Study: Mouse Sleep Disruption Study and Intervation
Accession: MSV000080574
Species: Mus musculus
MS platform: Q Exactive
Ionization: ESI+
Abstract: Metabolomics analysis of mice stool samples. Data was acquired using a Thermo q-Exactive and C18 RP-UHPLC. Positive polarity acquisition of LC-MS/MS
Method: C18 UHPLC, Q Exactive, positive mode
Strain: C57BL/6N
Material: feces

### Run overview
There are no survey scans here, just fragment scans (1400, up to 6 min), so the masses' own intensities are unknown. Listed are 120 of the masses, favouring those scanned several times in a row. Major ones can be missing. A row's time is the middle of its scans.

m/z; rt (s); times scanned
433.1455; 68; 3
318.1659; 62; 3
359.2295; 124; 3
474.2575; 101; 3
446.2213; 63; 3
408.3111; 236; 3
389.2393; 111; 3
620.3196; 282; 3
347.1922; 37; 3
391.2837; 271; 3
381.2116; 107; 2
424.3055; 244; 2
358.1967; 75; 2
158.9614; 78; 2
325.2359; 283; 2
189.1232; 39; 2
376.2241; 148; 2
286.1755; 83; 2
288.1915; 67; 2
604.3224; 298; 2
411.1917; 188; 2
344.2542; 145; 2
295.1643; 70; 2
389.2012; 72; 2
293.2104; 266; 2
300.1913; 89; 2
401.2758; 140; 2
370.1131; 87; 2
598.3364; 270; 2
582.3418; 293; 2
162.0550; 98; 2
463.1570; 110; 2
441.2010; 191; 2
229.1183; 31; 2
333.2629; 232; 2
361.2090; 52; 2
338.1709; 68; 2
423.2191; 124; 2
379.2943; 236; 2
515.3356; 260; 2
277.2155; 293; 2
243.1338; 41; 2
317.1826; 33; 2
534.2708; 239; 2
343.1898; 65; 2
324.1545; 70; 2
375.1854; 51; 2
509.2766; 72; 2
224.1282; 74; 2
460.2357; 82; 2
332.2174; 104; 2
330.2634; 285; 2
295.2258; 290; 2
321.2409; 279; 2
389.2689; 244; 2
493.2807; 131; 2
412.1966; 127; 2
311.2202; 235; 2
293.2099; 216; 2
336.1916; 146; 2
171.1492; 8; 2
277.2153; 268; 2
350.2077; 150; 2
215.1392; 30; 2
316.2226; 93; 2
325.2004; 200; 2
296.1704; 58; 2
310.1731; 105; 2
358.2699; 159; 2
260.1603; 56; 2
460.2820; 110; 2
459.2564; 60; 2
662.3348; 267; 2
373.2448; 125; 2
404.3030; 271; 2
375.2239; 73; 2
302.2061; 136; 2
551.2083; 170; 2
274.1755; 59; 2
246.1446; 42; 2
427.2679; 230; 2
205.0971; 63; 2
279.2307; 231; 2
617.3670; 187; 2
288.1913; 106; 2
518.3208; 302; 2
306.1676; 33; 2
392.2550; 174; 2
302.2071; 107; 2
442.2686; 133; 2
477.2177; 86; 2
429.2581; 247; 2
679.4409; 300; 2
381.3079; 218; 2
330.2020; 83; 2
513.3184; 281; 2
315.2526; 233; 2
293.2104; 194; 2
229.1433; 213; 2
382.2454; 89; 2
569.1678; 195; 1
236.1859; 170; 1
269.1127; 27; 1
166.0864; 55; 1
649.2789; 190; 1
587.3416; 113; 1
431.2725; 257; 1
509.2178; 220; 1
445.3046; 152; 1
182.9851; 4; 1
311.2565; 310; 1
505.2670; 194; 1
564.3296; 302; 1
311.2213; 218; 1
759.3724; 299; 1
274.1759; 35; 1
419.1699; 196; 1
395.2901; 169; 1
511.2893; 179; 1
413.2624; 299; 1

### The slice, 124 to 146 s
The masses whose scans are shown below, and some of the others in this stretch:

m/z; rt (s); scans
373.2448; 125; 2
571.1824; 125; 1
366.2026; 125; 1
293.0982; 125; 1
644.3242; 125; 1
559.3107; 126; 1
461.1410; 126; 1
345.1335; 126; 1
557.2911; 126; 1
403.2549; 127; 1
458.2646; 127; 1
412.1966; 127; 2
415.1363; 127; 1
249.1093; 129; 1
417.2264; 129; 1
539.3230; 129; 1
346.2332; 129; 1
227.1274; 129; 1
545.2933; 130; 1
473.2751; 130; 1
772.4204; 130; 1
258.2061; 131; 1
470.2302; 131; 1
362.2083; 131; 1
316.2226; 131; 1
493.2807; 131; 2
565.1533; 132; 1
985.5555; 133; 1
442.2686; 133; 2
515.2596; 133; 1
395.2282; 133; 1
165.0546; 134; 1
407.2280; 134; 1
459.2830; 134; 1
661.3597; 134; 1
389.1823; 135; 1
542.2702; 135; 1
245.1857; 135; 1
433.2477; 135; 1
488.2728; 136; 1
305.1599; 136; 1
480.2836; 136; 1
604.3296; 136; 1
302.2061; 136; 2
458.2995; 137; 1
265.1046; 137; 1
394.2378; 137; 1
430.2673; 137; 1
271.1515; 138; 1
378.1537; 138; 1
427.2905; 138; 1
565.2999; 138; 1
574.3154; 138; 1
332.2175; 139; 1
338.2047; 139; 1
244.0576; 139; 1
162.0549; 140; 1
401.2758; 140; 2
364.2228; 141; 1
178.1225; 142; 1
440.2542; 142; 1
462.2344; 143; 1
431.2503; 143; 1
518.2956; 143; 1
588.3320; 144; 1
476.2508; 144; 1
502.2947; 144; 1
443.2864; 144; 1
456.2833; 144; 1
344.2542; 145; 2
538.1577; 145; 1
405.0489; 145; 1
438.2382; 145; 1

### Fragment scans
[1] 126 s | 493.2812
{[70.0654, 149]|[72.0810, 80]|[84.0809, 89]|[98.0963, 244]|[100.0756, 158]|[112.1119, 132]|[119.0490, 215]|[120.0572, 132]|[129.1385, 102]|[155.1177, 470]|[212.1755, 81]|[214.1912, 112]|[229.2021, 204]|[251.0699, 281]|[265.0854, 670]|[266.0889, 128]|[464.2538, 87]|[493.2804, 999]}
Tentatively O=C1C2c3cc(ccc3OC2c2ccc(O)cc2)C2CC(O)=NCCCN1CCCCNCCCN2 or a related isomer (C28H36N4O4, [M+H]+). Confidence 0.51.
Possible structures for C28H36N4O4 [M+H]+ (probability): O=C1C2c3cc(ccc3OC2c2ccc(O)cc2)C2CC(O)=NCCCN1CCCCNCCCN2 35%; O=C1CC2NCCCNCCCCN(CCCN1)C(=O)C=Cc1ccc(O)c(c1)Oc1ccc2cc1 12%; O=C1CC2NCCCNCCCCN(CCCN1)C(=O)C1c3c(cccc32)OC1c1ccc(O)cc1 11%; O=C1CC2NCCCCNCCCN(CCCN1)C(=O)C1c3cc2ccc3OC1c1ccc(O)cc1 6%; something else 36%
Fragment ions: 493.2804 C28H37N4O4+ precursor; 464.2538 C27H34N3O4+ (loss of CH3N); 265.0854 C17H13O3+; 251.0699 C16H11O3+; 229.2021 C11H25N4O+; 214.1912 C11H24N3O+; 212.1755 C11H22N3O+; 155.1177 C8H15N2O+; 129.1385 C7H17N2+; 120.0572 C8H8O+•; 119.0490 C8H7O+; 112.1119 C7H14N+; 100.0756 C5H10NO+; 98.0963 C6H12N+; 84.0809 C5H10N+; 72.0810 C4H10N+; 70.0654 C4H8N+

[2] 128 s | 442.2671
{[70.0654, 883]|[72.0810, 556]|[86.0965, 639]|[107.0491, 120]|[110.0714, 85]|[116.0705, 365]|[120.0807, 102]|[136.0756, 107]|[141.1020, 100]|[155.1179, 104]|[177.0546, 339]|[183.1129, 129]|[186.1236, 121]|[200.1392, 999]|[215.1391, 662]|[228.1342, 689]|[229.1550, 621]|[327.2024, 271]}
Ion C20H36N5O6+, likely [M+H]+ of C20H35N5O6; structure open. Confidence 0.90. Likely class: Carboxylic acids and derivatives.
Possible structures for C20H35N5O6 [M+H]+ (probability): CCC(C)C(NC(=O)C(N)CC(N)=O)C(=O)NC(C(=O)N1CCCC1C(=O)O)C(C)C (in silico) 10%; CC(C)CC(NC(=O)C(N)CC(N)=O)C(=O)NC(C(=O)N1CCCC1C(=O)O)C(C)C (in silico) 3%; something else 87%
Fragment ions: 327.2024 C15H27N4O4+; 229.1550 C11H21N2O3+; 228.1342 C10H18N3O3+; 215.1391 C10H19N2O3+; 200.1392 C9H18N3O2+; 186.1236 C8H16N3O2+; 183.1129 C9H15N2O2+; 177.0546 C10H9O3+; 155.1179 C8H15N2O+; 141.1020 C7H13N2O+; 136.0756 C8H10NO+; 120.0807 C8H10N+; 116.0705 C5H10NO2+; 110.0714 C5H8N3+; 107.0491 C7H7O+; 86.0965 C5H12N+; 72.0810 C4H10N+; 70.0654 C4H8N+

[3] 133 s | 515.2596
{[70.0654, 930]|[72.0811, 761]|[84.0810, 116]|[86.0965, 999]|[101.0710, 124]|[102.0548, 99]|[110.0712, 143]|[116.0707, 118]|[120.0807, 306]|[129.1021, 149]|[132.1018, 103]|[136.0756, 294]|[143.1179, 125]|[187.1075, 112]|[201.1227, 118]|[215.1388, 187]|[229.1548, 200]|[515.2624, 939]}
Appears at about the same time as scan 1, and together they fit one molecule, C28H36N4O4, as [M+H]+ there and [M+Na]+ here. Without that clue: Candidate ion formulas, none certain: C24H39N2O10+ 0.11. Fragments with one fitting formula: 120.0807 C8H10N+, 116.0707 C5H10NO2+, 102.0548 C4H8NO2+, 101.0710 C4H9N2O+, 86.0965 C5H12N+, 84.0810 C5H10N+, 72.0811 C4H10N+, 70.0654 C4H8N+. Often a marker: 120.0807 (phenylalanine immonium), 86.0965 (leucine or isoleucine immonium), 70.0654 (proline immonium); isomers are possible.

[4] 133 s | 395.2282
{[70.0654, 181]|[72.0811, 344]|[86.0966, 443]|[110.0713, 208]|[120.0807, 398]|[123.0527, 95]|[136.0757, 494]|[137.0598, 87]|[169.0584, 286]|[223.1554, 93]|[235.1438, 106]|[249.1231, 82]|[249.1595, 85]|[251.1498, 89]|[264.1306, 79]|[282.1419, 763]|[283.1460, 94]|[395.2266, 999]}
Tentative composition C17H32N4NaO5+. Confidence 0.52.
Fragment ions: 395.2266 C17H32N4NaO5+ precursor; 282.1419 C11H21N3NaO4+; 264.1306 C11H19N3NaO3+; 251.1498 C12H19N4O2+; 249.1595 C14H21N2O2+; 235.1438 C13H19N2O2+; 169.0584 C5H10N2NaO3+; 137.0598 C8H9O2+; 136.0757 C8H10NO+; 123.0527 C4H8N2NaO+; 120.0807 C8H10N+; 110.0713 C5H8N3+; 86.0966 C5H12N+; 72.0811 C4H10N+; 70.0654 C4H8N+

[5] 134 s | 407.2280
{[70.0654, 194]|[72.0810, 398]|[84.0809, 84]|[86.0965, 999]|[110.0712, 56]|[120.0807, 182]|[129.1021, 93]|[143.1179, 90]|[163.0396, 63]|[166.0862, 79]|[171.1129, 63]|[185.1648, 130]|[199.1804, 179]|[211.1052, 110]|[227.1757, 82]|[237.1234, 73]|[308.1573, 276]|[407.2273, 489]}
Ion C20H31N4O5+, likely [M+H]+ of C20H30N4O5; structure open. This scan alone may not settle the call. Confidence 0.89.
Possible structures for C20H30N4O5 [M+H]+ (probability): Ile-Gln-Phe, CCC(C)C(N)C(=O)NC(CCC(N)=O)C(=O)NC(Cc1ccccc1)C(=O)O 29%; Leu-Gln-Phe, CC(C)CC(N)C(=O)NC(CCC(N)=O)C(=O)NC(Cc1ccccc1)C(=O)O 9%; something else 62%
Fragment ions: 407.2273 C20H31N4O5+ precursor; 237.1234 C12H17N2O3+; 227.1757 C12H23N2O2+; 199.1804 C11H23N2O+; 185.1648 C10H21N2O+; 171.1129 C8H15N2O2+; 166.0862 C9H12NO2+; 163.0396 C9H7O3+; 143.1179 C7H15N2O+; 129.1021 C6H13N2O+; 120.0807 C8H10N+; 110.0712 C5H8N3+; 86.0965 C5H12N+; 84.0809 C5H10N+; 72.0810 C4H10N+; 70.0654 C4H8N+

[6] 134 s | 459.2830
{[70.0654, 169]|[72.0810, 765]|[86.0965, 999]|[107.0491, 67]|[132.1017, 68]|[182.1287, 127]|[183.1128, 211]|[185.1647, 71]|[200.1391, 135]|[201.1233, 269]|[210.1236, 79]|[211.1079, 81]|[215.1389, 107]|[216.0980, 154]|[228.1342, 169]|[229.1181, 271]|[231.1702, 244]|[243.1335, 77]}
Tentative composition C21H39N4O7+. Confidence 0.70.
Fragment ions: 243.1335 C11H19N2O4+; 231.1702 C11H23N2O3+; 229.1181 C10H17N2O4+; 228.1342 C10H18N3O3+; 216.0980 C8H14N3O4+; 215.1389 C10H19N2O3+; 211.1079 C10H15N2O3+; 210.1236 C10H16N3O2+; 201.1233 C9H17N2O3+; 200.1391 C9H18N3O2+; 185.1647 C10H21N2O+; 183.1128 C9H15N2O2+; 182.1287 C9H16N3O+; 132.1017 C6H14NO2+; 107.0491 C7H7O+; 86.0965 C5H12N+; 72.0810 C4H10N+; 70.0654 C4H8N+

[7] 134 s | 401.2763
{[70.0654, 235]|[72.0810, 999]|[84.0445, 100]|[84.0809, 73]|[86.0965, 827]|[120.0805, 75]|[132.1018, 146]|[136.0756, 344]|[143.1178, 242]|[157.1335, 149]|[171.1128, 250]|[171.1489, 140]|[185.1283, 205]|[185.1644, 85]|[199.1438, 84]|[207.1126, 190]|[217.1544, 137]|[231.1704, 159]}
Tentatively CCC(C)C(NC(=O)C(NC(=O)C(C)NC(=O)C(N)C(C)C)C(C)C)C(=O)O or a related isomer (C19H36N4O5, [M+H]+). Confidence 0.51.
Fragment ions: 231.1704 C11H23N2O3+; 217.1544 C10H21N2O3+; 207.1126 C11H15N2O2+; 199.1438 C10H19N2O2+; 185.1644 C10H21N2O+; 185.1283 C9H17N2O2+; 171.1489 C9H19N2O+; 171.1128 C8H15N2O2+; 157.1335 C8H17N2O+; 143.1178 C7H15N2O+; 136.0756 C8H10NO+; 132.1018 C6H14NO2+; 120.0805 C8H10N+; 86.0965 C5H12N+; 84.0809 C5H10N+; 84.0445 C4H6NO+; 72.0810 C4H10N+; 70.0654 C4H8N+

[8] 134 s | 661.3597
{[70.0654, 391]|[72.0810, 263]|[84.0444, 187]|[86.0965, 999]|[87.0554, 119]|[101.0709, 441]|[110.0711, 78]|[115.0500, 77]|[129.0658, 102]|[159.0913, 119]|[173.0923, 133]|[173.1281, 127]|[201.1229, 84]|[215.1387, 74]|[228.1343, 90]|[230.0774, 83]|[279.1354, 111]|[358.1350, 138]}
Fragments with one fitting formula: 159.0913 C10H11N2+, 101.0709 C4H9N2O+, 87.0554 C3H7N2O+, 86.0965 C5H12N+, 84.0444 C4H6NO+, 72.0810 C4H10N+, 70.0654 C4H8N+. Often a marker: 84.0444 (glutamate or glutamine fragment), 70.0654 (proline immonium); isomers are possible.

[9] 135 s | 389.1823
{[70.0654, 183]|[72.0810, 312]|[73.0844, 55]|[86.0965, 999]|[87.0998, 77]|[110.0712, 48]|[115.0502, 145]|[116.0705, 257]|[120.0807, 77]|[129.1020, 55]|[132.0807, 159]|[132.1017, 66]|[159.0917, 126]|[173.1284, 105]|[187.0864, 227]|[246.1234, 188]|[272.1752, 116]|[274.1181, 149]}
Likely NC(CO)C(=O)NC(Cc1c[nH]c2ccccc12)C(=O)N1CCCC1C(=O)O or a close isomer (C19H24N4O5, [M+H]+). Confidence 0.73.
Fragment ions: 274.1181 C14H16N3O3+; 272.1752 C16H22N3O+; 246.1234 C13H16N3O2+; 187.0864 C11H11N2O+; 173.1284 C8H17N2O2+; 159.0917 C10H11N2+; 132.1017 C6H14NO2+; 132.0807 C9H10N+; 129.1020 C6H13N2O+; 120.0807 C8H10N+; 116.0705 C5H10NO2+; 115.0502 C4H7N2O2+; 110.0712 C5H8N3+; 86.0965 C5H12N+; 72.0810 C4H10N+; 70.0654 C4H8N+

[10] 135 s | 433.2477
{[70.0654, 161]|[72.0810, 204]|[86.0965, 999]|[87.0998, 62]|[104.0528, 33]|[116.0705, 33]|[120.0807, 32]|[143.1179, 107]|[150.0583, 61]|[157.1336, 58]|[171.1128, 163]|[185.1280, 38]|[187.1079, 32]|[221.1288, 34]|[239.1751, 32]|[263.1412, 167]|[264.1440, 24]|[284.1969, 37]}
Fragments with one fitting formula: 86.0965 C5H12N+, 72.0810 C4H10N+, 70.0654 C4H8N+. Often a marker: 86.0965 (leucine or isoleucine immonium), 70.0654 (proline immonium); isomers are possible.

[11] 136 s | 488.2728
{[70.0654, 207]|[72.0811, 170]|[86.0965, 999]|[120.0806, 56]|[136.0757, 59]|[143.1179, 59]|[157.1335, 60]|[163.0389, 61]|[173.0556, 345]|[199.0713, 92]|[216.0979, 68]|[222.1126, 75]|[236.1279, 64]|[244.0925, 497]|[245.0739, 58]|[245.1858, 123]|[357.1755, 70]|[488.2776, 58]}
Tentative composition C21H38N5O8+. Confidence 0.61.
Fragment ions: 357.1755 C15H25N4O6+; 245.1858 C12H25N2O3+; 245.0739 C4H13N4O8+; 244.0925 C9H14N3O5+; 236.1279 C13H18NO3+; 222.1126 C12H16NO3+; 216.0979 C8H14N3O4+; 199.0713 C8H11N2O4+; 173.0556 C6H9N2O4+; 163.0389 C9H7O3+; 157.1335 C8H17N2O+; 143.1179 C7H15N2O+; 136.0757 C8H10NO+; 120.0806 C8H10N+; 86.0965 C5H12N+; 72.0811 C4H10N+; 70.0654 C4H8N+

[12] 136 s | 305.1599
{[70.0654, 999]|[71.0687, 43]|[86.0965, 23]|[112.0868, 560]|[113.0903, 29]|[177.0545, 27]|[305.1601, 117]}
Tentative composition C15H21N4O3+. Confidence 0.54.
Possible structures for C15H20N4O3 [M+H]+ (probability): COc1cc(C=CC(=O)NC2CCCN2C(=N)N)ccc1O (in silico) 13%; something else 87%
Fragment ions: 305.1601 C15H21N4O3+ precursor; 112.0868 C5H10N3+; 70.0654 C4H8N+

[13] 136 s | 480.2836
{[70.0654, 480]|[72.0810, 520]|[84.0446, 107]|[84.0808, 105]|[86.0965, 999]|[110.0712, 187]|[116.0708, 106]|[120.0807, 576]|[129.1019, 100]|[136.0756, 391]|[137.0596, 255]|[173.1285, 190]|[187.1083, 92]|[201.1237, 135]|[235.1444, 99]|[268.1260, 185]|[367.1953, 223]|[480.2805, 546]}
Fragments with one fitting formula: 120.0807 C8H10N+, 116.0708 C5H10NO2+, 86.0965 C5H12N+, 84.0808 C5H10N+, 84.0446 C4H6NO+, 72.0810 C4H10N+, 70.0654 C4H8N+. Often a marker: 120.0807 (phenylalanine immonium), 86.0965 (leucine or isoleucine immonium), 70.0654 (proline immonium); isomers are possible.

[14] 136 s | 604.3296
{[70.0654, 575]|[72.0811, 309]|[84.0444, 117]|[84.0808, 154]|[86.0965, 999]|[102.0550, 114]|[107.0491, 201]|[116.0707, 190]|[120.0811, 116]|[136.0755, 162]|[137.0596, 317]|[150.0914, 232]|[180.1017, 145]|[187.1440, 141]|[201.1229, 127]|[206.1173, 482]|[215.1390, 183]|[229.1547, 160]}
Tentative composition C28H47N5NaO8+. Another ion of the same compound would help confirm this. Confidence 0.67.
Fragment ions: 206.1173 C12H16NO2+; 201.1229 C9H17N2O3+; 187.1440 C9H19N2O2+; 180.1017 C10H14NO2+; 150.0914 C9H12NO+; 137.0596 C8H9O2+; 136.0755 C8H10NO+; 120.0811 C8H10N+; 116.0707 C5H10NO2+; 107.0491 C7H7O+; 102.0550 C4H8NO2+; 86.0965 C5H12N+; 84.0808 C5H10N+; 84.0444 C4H6NO+; 72.0811 C4H10N+; 70.0654 C4H8N+

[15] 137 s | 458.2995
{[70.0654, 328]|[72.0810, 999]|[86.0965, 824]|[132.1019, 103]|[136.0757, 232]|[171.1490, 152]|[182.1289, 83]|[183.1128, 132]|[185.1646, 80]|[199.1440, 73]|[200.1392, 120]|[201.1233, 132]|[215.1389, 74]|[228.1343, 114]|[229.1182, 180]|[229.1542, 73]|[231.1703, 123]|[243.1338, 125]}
Ion C21H40N5O6+, likely [M+H]+ of C21H39N5O6; structure open. Confidence 0.88.
Fragment ions: 243.1338 C11H19N2O4+; 231.1703 C11H23N2O3+; 229.1542 C11H21N2O3+; 229.1182 C10H17N2O4+; 228.1343 C10H18N3O3+; 215.1389 C10H19N2O3+; 201.1233 C9H17N2O3+; 200.1392 C9H18N3O2+; 199.1440 C10H19N2O2+; 185.1646 C10H21N2O+; 183.1128 C9H15N2O2+; 182.1289 C9H16N3O+; 171.1490 C9H19N2O+; 136.0757 C8H10NO+; 132.1019 C6H14NO2+; 86.0965 C5H12N+; 72.0810 C4H10N+; 70.0654 C4H8N+

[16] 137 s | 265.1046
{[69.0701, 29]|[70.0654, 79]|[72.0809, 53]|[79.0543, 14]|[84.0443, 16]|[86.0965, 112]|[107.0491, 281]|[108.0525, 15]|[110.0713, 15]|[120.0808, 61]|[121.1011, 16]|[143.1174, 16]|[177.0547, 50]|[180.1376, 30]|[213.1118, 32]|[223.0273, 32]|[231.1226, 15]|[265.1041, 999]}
Fragments with one fitting formula: 121.1011 C9H13+, 120.0808 C8H10N+, 86.0965 C5H12N+, 84.0443 C4H6NO+, 79.0543 C6H7+, 72.0809 C4H10N+, 70.0654 C4H8N+, 69.0701 C5H9+. Often a marker: 120.0808 (phenylalanine immonium), 86.0965 (leucine or isoleucine immonium), 70.0654 (proline immonium); isomers are possible.

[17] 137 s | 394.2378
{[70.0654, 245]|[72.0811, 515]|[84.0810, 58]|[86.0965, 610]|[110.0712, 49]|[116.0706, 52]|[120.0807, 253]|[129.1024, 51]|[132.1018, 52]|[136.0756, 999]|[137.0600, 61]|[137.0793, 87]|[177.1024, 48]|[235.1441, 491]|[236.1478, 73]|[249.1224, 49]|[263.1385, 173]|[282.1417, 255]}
Fragments with one fitting formula: 120.0807 C8H10N+, 116.0706 C5H10NO2+, 86.0965 C5H12N+, 84.0810 C5H10N+, 72.0811 C4H10N+, 70.0654 C4H8N+. Often a marker: 120.0807 (phenylalanine immonium), 86.0965 (leucine or isoleucine immonium), 70.0654 (proline immonium); isomers are possible.

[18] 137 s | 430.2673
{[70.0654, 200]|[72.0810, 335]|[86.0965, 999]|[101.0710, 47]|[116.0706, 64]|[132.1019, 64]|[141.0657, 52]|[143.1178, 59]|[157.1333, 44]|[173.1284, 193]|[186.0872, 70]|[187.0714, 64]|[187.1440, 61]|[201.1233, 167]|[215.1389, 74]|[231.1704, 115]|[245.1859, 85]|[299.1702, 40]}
Ion C19H36N5O6+, likely [M+H]+ of C19H35N5O6; structure open. Confidence 0.77.
Fragment ions: 299.1702 C13H23N4O4+; 245.1859 C12H25N2O3+; 231.1704 C11H23N2O3+; 215.1389 C10H19N2O3+; 201.1233 C9H17N2O3+; 187.1440 C9H19N2O2+; 187.0714 C7H11N2O4+; 186.0872 C7H12N3O3+; 173.1284 C8H17N2O2+; 157.1333 C8H17N2O+; 143.1178 C7H15N2O+; 141.0657 C6H9N2O2+; 132.1019 C6H14NO2+; 116.0706 C5H10NO2+; 101.0710 C4H9N2O+; 86.0965 C5H12N+; 72.0810 C4H10N+; 70.0654 C4H8N+

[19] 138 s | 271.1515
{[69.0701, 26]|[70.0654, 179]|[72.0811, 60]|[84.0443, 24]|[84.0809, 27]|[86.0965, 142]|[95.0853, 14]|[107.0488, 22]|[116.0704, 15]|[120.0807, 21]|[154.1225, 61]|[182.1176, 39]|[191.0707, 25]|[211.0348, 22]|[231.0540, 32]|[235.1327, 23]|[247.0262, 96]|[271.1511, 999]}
Fragments with one fitting formula: 120.0807 C8H10N+, 95.0853 C7H11+, 86.0965 C5H12N+, 84.0809 C5H10N+, 84.0443 C4H6NO+, 72.0811 C4H10N+, 70.0654 C4H8N+, 69.0701 C5H9+. Often a marker: 86.0965 (leucine or isoleucine immonium), 70.0654 (proline immonium); isomers are possible.

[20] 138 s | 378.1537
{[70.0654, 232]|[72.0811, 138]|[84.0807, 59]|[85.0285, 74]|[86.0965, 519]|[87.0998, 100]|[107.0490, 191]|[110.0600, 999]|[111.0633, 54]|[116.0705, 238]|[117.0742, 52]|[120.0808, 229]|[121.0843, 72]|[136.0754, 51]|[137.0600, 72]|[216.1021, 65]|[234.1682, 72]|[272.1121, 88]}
Tentative composition C19H24NO7+. Confidence 0.60.
Fragment ions: 272.1121 C12H18NO6+; 216.1021 C13H14NO2+; 137.0600 C8H9O2+; 136.0754 C8H10NO+; 120.0808 C8H10N+; 116.0705 C5H10NO2+; 110.0600 C6H8NO+; 107.0490 C7H7O+; 86.0965 C5H12N+; 85.0285 C4H5O2+; 84.0807 C5H10N+; 72.0811 C4H10N+; 70.0654 C4H8N+

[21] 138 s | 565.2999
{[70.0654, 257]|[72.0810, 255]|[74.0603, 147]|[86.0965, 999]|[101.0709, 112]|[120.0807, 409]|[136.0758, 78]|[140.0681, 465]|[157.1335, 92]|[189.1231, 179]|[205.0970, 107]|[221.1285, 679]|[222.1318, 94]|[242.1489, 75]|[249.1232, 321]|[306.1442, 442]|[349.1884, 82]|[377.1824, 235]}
Ion C26H41N6O8+, likely [M+H]+ of C26H40N6O8; structure open. Confidence 0.85. Likely class: Polypeptides. This scan alone may not settle the call.
Fragment ions: 377.1824 C18H25N4O5+; 306.1442 C15H20N3O4+; 249.1232 C13H17N2O3+; 242.1489 C11H20N3O3+; 221.1285 C12H17N2O2+; 205.0970 C11H13N2O2+; 189.1231 C8H17N2O3+; 157.1335 C8H17N2O+; 140.0681 C5H8N4O+•; 136.0758 C8H10NO+; 120.0807 C8H10N+; 101.0709 C4H9N2O+; 86.0965 C5H12N+; 74.0603 C3H8NO+; 72.0810 C4H10N+; 70.0654 C4H8N+

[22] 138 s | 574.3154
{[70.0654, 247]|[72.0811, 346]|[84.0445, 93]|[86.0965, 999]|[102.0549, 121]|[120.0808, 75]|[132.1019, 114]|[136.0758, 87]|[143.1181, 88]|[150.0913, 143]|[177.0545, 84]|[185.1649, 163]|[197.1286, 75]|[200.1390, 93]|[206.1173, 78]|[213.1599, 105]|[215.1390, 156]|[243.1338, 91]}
Fragments with one fitting formula: 120.0808 C8H10N+, 102.0549 C4H8NO2+, 86.0965 C5H12N+, 84.0445 C4H6NO+, 72.0811 C4H10N+, 70.0654 C4H8N+. Often a marker: 86.0965 (leucine or isoleucine immonium), 70.0654 (proline immonium); isomers are possible.

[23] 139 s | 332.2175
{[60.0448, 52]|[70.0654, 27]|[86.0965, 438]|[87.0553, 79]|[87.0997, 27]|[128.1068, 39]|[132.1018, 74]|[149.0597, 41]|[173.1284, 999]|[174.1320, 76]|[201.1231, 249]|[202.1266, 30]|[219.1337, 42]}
Ion C15H30N3O5+, likely [M+H]+ of C15H29N3O5; structure open. Confidence 0.99. Likely class: Carboxylic acids and derivatives.
Possible structures for C15H29N3O5 [M+H]+ (probability): Ser-Ile-Ile, CCC(C)C(NC(=O)C(NC(=O)C(N)CO)C(C)CC)C(=O)O 16%; Ser-Ile-Leu, CCC(C)C(NC(=O)C(N)CO)C(=O)NC(CC(C)C)C(=O)O 10%; Ser-Leu-Leu, CC(C)CC(NC(=O)C(CC(C)C)NC(=O)C(N)CO)C(=O)O 4%; Ser-Leu-Ile, CCC(C)C(NC(=O)C(CC(C)C)NC(=O)C(N)CO)C(=O)O 4%; something else 66%
Fragment ions: 219.1337 C9H19N2O4+; 201.1231 C9H17N2O3+; 173.1284 C8H17N2O2+; 149.0597 C9H9O2+; 132.1018 C6H14NO2+; 87.0553 C3H7N2O+; 86.0965 C5H12N+; 60.0448 C2H6NO+

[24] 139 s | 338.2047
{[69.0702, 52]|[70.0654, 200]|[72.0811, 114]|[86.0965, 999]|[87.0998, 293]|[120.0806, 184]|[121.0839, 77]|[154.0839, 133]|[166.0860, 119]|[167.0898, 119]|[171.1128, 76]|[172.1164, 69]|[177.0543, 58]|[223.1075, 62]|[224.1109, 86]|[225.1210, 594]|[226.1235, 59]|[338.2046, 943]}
Ion C15H29N3NaO4+, likely [M+Na]+ of C15H29N3O4; structure open. Confidence 0.82.
Fragment ions: 338.2046 C15H29N3NaO4+ precursor; 225.1210 C9H18N2NaO3+; 177.0543 C10H9O3+; 171.1128 C8H15N2O2+; 166.0860 C9H12NO2+; 154.0839 C6H13NNaO2+; 120.0806 C8H10N+; 86.0965 C5H12N+; 72.0811 C4H10N+; 70.0654 C4H8N+; 69.0702 C5H9+

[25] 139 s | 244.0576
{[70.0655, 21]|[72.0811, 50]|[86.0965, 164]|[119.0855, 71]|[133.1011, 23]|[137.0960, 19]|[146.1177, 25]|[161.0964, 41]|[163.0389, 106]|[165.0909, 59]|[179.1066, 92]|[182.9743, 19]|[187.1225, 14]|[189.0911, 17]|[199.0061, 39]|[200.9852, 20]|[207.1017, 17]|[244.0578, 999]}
Tentative composition C11H11NNaO4+. Another ion of the same compound would help confirm this.

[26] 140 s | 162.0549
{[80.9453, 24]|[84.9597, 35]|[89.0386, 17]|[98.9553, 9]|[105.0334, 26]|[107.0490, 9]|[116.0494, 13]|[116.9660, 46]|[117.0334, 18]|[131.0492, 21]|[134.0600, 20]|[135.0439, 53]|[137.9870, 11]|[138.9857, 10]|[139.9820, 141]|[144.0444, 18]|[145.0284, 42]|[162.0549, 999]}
Composition C9H8NO2+; not identified further. This scan alone may not settle the call.

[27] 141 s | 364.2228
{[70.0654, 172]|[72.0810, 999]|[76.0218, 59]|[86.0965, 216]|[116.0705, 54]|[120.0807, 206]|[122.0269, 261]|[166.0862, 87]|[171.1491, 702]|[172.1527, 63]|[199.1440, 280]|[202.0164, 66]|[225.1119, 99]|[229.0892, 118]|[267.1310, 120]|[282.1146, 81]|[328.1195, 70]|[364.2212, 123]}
Tentatively Val-Val-Phe, CC(C)C(N)C(=O)NC(C(=O)NC(Cc1ccccc1)C(=O)O)C(C)C or a related isomer (C19H29N3O4, [M+H]+). Confidence 0.63. Likely class: Polypeptides.
Fragment ions: 364.2212 C19H30N3O4+ precursor; 225.1119 C12H17O4+; 199.1440 C10H19N2O2+; 171.1491 C9H19N2O+; 166.0862 C9H12NO2+; 120.0807 C8H10N+; 116.0705 C5H10NO2+; 86.0965 C5H12N+; 72.0810 C4H10N+; 70.0654 C4H8N+

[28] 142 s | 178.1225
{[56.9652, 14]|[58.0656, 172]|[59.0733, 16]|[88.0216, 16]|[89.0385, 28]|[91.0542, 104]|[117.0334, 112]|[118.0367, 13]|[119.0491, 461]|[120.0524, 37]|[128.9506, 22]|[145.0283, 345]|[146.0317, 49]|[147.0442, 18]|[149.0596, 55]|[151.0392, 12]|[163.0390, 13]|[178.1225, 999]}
Ion C11H16NO+, likely [M]+ of C11H16NO; structure open. Confidence 0.83.
Possible structures for C11H16NO [M]+ (probability): (3-formylphenyl)methyl-trimethylazanium, C[N+](C)(C)Cc1cccc(C=O)c1 15%; trimethyl(phenacyl)azanium, C[N+](C)(C)CC(=O)c1ccccc1 15%; (2-formylphenyl)methyl-trimethylazanium, C[N+](C)(C)Cc1ccccc1C=O 10%; (4-formylphenyl)methyl-trimethylazanium, C[N+](C)(C)Cc1ccc(C=O)cc1 4%; something else 56%
Fragment ions: 178.1225 C11H16NO+ precursor; 119.0491 C8H7O+ (loss of C3H9N); 91.0542 C7H7+ (loss of C4H9NO); 89.0385 C7H5+ (loss of C4H11NO); 58.0656 C3H8N+

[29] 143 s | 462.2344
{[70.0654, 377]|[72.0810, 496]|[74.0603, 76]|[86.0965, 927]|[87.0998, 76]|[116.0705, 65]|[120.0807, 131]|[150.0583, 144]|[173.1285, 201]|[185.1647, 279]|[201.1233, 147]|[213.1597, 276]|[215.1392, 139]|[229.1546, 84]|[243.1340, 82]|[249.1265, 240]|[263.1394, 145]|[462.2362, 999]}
Ion C25H33N3NaO4+, likely [M+Na]+ of C25H33N3O4; structure open. Another ion of the same compound would help confirm this. Confidence 0.76.
Fragment ions: 462.2362 C25H33N3NaO4+ precursor; 201.1233 C9H17N2O3+; 185.1647 C10H21N2O+; 173.1285 C8H17N2O2+; 120.0807 C8H10N+; 116.0705 C5H10NO2+; 86.0965 C5H12N+; 74.0603 C3H8NO+; 72.0810 C4H10N+; 70.0654 C4H8N+

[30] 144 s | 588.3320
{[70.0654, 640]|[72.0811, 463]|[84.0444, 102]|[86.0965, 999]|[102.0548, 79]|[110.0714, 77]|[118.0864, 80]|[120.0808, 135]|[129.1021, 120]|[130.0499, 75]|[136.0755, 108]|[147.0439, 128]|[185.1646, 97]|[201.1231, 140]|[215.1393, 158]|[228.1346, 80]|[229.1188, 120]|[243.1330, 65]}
Fragments with one fitting formula: 130.0499 C5H8NO3+, 120.0808 C8H10N+, 118.0864 C5H12NO2+, 102.0548 C4H8NO2+, 86.0965 C5H12N+, 84.0444 C4H6NO+, 72.0811 C4H10N+, 70.0654 C4H8N+. Often a marker: 86.0965 (leucine or isoleucine immonium), 70.0654 (proline immonium); isomers are possible.

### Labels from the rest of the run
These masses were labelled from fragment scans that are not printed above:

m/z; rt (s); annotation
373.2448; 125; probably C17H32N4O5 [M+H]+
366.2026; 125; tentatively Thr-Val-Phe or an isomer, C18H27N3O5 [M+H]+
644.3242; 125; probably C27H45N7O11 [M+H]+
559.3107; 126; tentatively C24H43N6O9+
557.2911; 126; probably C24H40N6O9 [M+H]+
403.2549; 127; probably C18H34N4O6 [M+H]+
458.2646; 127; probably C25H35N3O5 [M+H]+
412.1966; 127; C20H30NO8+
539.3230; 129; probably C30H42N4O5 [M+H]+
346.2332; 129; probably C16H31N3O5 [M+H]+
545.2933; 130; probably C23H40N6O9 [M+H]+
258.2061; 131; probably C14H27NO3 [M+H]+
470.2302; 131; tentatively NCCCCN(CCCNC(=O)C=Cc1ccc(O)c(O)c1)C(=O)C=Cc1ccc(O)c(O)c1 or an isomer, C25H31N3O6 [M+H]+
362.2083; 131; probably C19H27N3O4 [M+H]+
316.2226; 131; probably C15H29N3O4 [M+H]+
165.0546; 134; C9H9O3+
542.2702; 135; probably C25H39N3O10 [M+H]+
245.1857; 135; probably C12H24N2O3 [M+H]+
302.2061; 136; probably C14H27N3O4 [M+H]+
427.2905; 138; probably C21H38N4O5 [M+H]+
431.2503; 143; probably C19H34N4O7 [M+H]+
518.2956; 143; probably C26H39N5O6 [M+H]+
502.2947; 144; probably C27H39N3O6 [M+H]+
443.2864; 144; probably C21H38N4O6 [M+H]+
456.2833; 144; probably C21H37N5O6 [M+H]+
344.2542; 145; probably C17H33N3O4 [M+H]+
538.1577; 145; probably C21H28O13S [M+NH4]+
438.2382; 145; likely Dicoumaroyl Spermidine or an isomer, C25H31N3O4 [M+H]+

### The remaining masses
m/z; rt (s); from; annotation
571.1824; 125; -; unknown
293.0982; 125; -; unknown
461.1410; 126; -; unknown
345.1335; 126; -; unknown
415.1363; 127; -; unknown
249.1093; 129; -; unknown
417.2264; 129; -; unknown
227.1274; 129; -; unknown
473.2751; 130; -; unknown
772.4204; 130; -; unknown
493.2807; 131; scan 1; tentatively O=C1C2c3cc(ccc3OC2c2ccc(O)cc2)C2CC(O)=NCCCN1CCCCNCCCN2 or an isomer, C28H36N4O4 [M+H]+
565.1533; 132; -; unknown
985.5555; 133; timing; probably [2M+H]+ of the molecule that gives 493.2807 (C28H36N4O4)
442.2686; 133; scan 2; probably C20H35N5O6 [M+H]+
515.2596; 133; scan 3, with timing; probably [M+Na]+ of the molecule that gives 493.2807 (C28H36N4O4)
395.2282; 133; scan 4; tentatively C17H32N4NaO5+
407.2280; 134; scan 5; probably C20H30N4O5 [M+H]+
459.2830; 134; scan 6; tentatively C21H39N4O7+
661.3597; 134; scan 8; unknown
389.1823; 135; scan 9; likely NC(CO)C(=O)NC(Cc1c[nH]c2ccccc12)C(=O)N1CCCC1C(=O)O or an isomer, C19H24N4O5 [M+H]+
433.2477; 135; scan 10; unknown
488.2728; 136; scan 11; tentatively C21H38N5O8+
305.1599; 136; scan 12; tentatively C15H21N4O3+
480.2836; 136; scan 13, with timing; probably [M+Na]+ of the molecule that gives 458.2995 (C21H39N5O6)
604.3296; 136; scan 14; tentatively C28H47N5NaO8+
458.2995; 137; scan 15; probably C21H39N5O6 [M+H]+
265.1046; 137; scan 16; unknown
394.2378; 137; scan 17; unknown
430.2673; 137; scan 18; probably C19H35N5O6 [M+H]+
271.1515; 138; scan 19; unknown
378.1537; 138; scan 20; tentatively C19H24NO7+
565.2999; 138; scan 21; probably C26H40N6O8 [M+H]+
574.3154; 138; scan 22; unknown
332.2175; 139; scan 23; probably C15H29N3O5 [M+H]+
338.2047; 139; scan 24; probably C15H29N3O4 [M+Na]+
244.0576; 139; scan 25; tentatively C11H11NNaO4+
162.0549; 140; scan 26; probably C9H8NO2+
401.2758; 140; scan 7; tentatively CCC(C)C(NC(=O)C(NC(=O)C(C)NC(=O)C(N)C(C)C)C(C)C)C(=O)O or an isomer, C19H36N4O5 [M+H]+
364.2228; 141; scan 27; tentatively Val-Val-Phe or an isomer, C19H29N3O4 [M+H]+
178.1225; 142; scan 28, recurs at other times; probably C11H16NO [M]+ (perhaps background, or a peak's tail)
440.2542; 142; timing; probably [M+H]+ of the molecule that gives 462.2344 (C25H33N3O4)
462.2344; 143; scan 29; probably C25H33N3O4 [M+Na]+
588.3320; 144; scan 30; unknown
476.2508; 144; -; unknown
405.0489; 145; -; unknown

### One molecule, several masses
- At 131 s, 3 masses probably come from one molecule, tentatively O=C1C2c3cc(ccc3OC2c2ccc(O)cc2)C2CC(O)=NCCCN1CCCCNCCCN2 or an isomer (C28H36N4O4): 493.2807 [M+H]+, 515.2596 [M+Na]+ and 985.5555 [2M+H]+.
- At 137 s, 2 masses probably come from one molecule, C21H39N5O6: 458.2995 [M+H]+ and 480.2836 [M+Na]+.
- At 143 s, 2 masses probably come from one molecule, C25H33N3O4: 462.2344 [M+Na]+ and 440.2542 [M+H]+.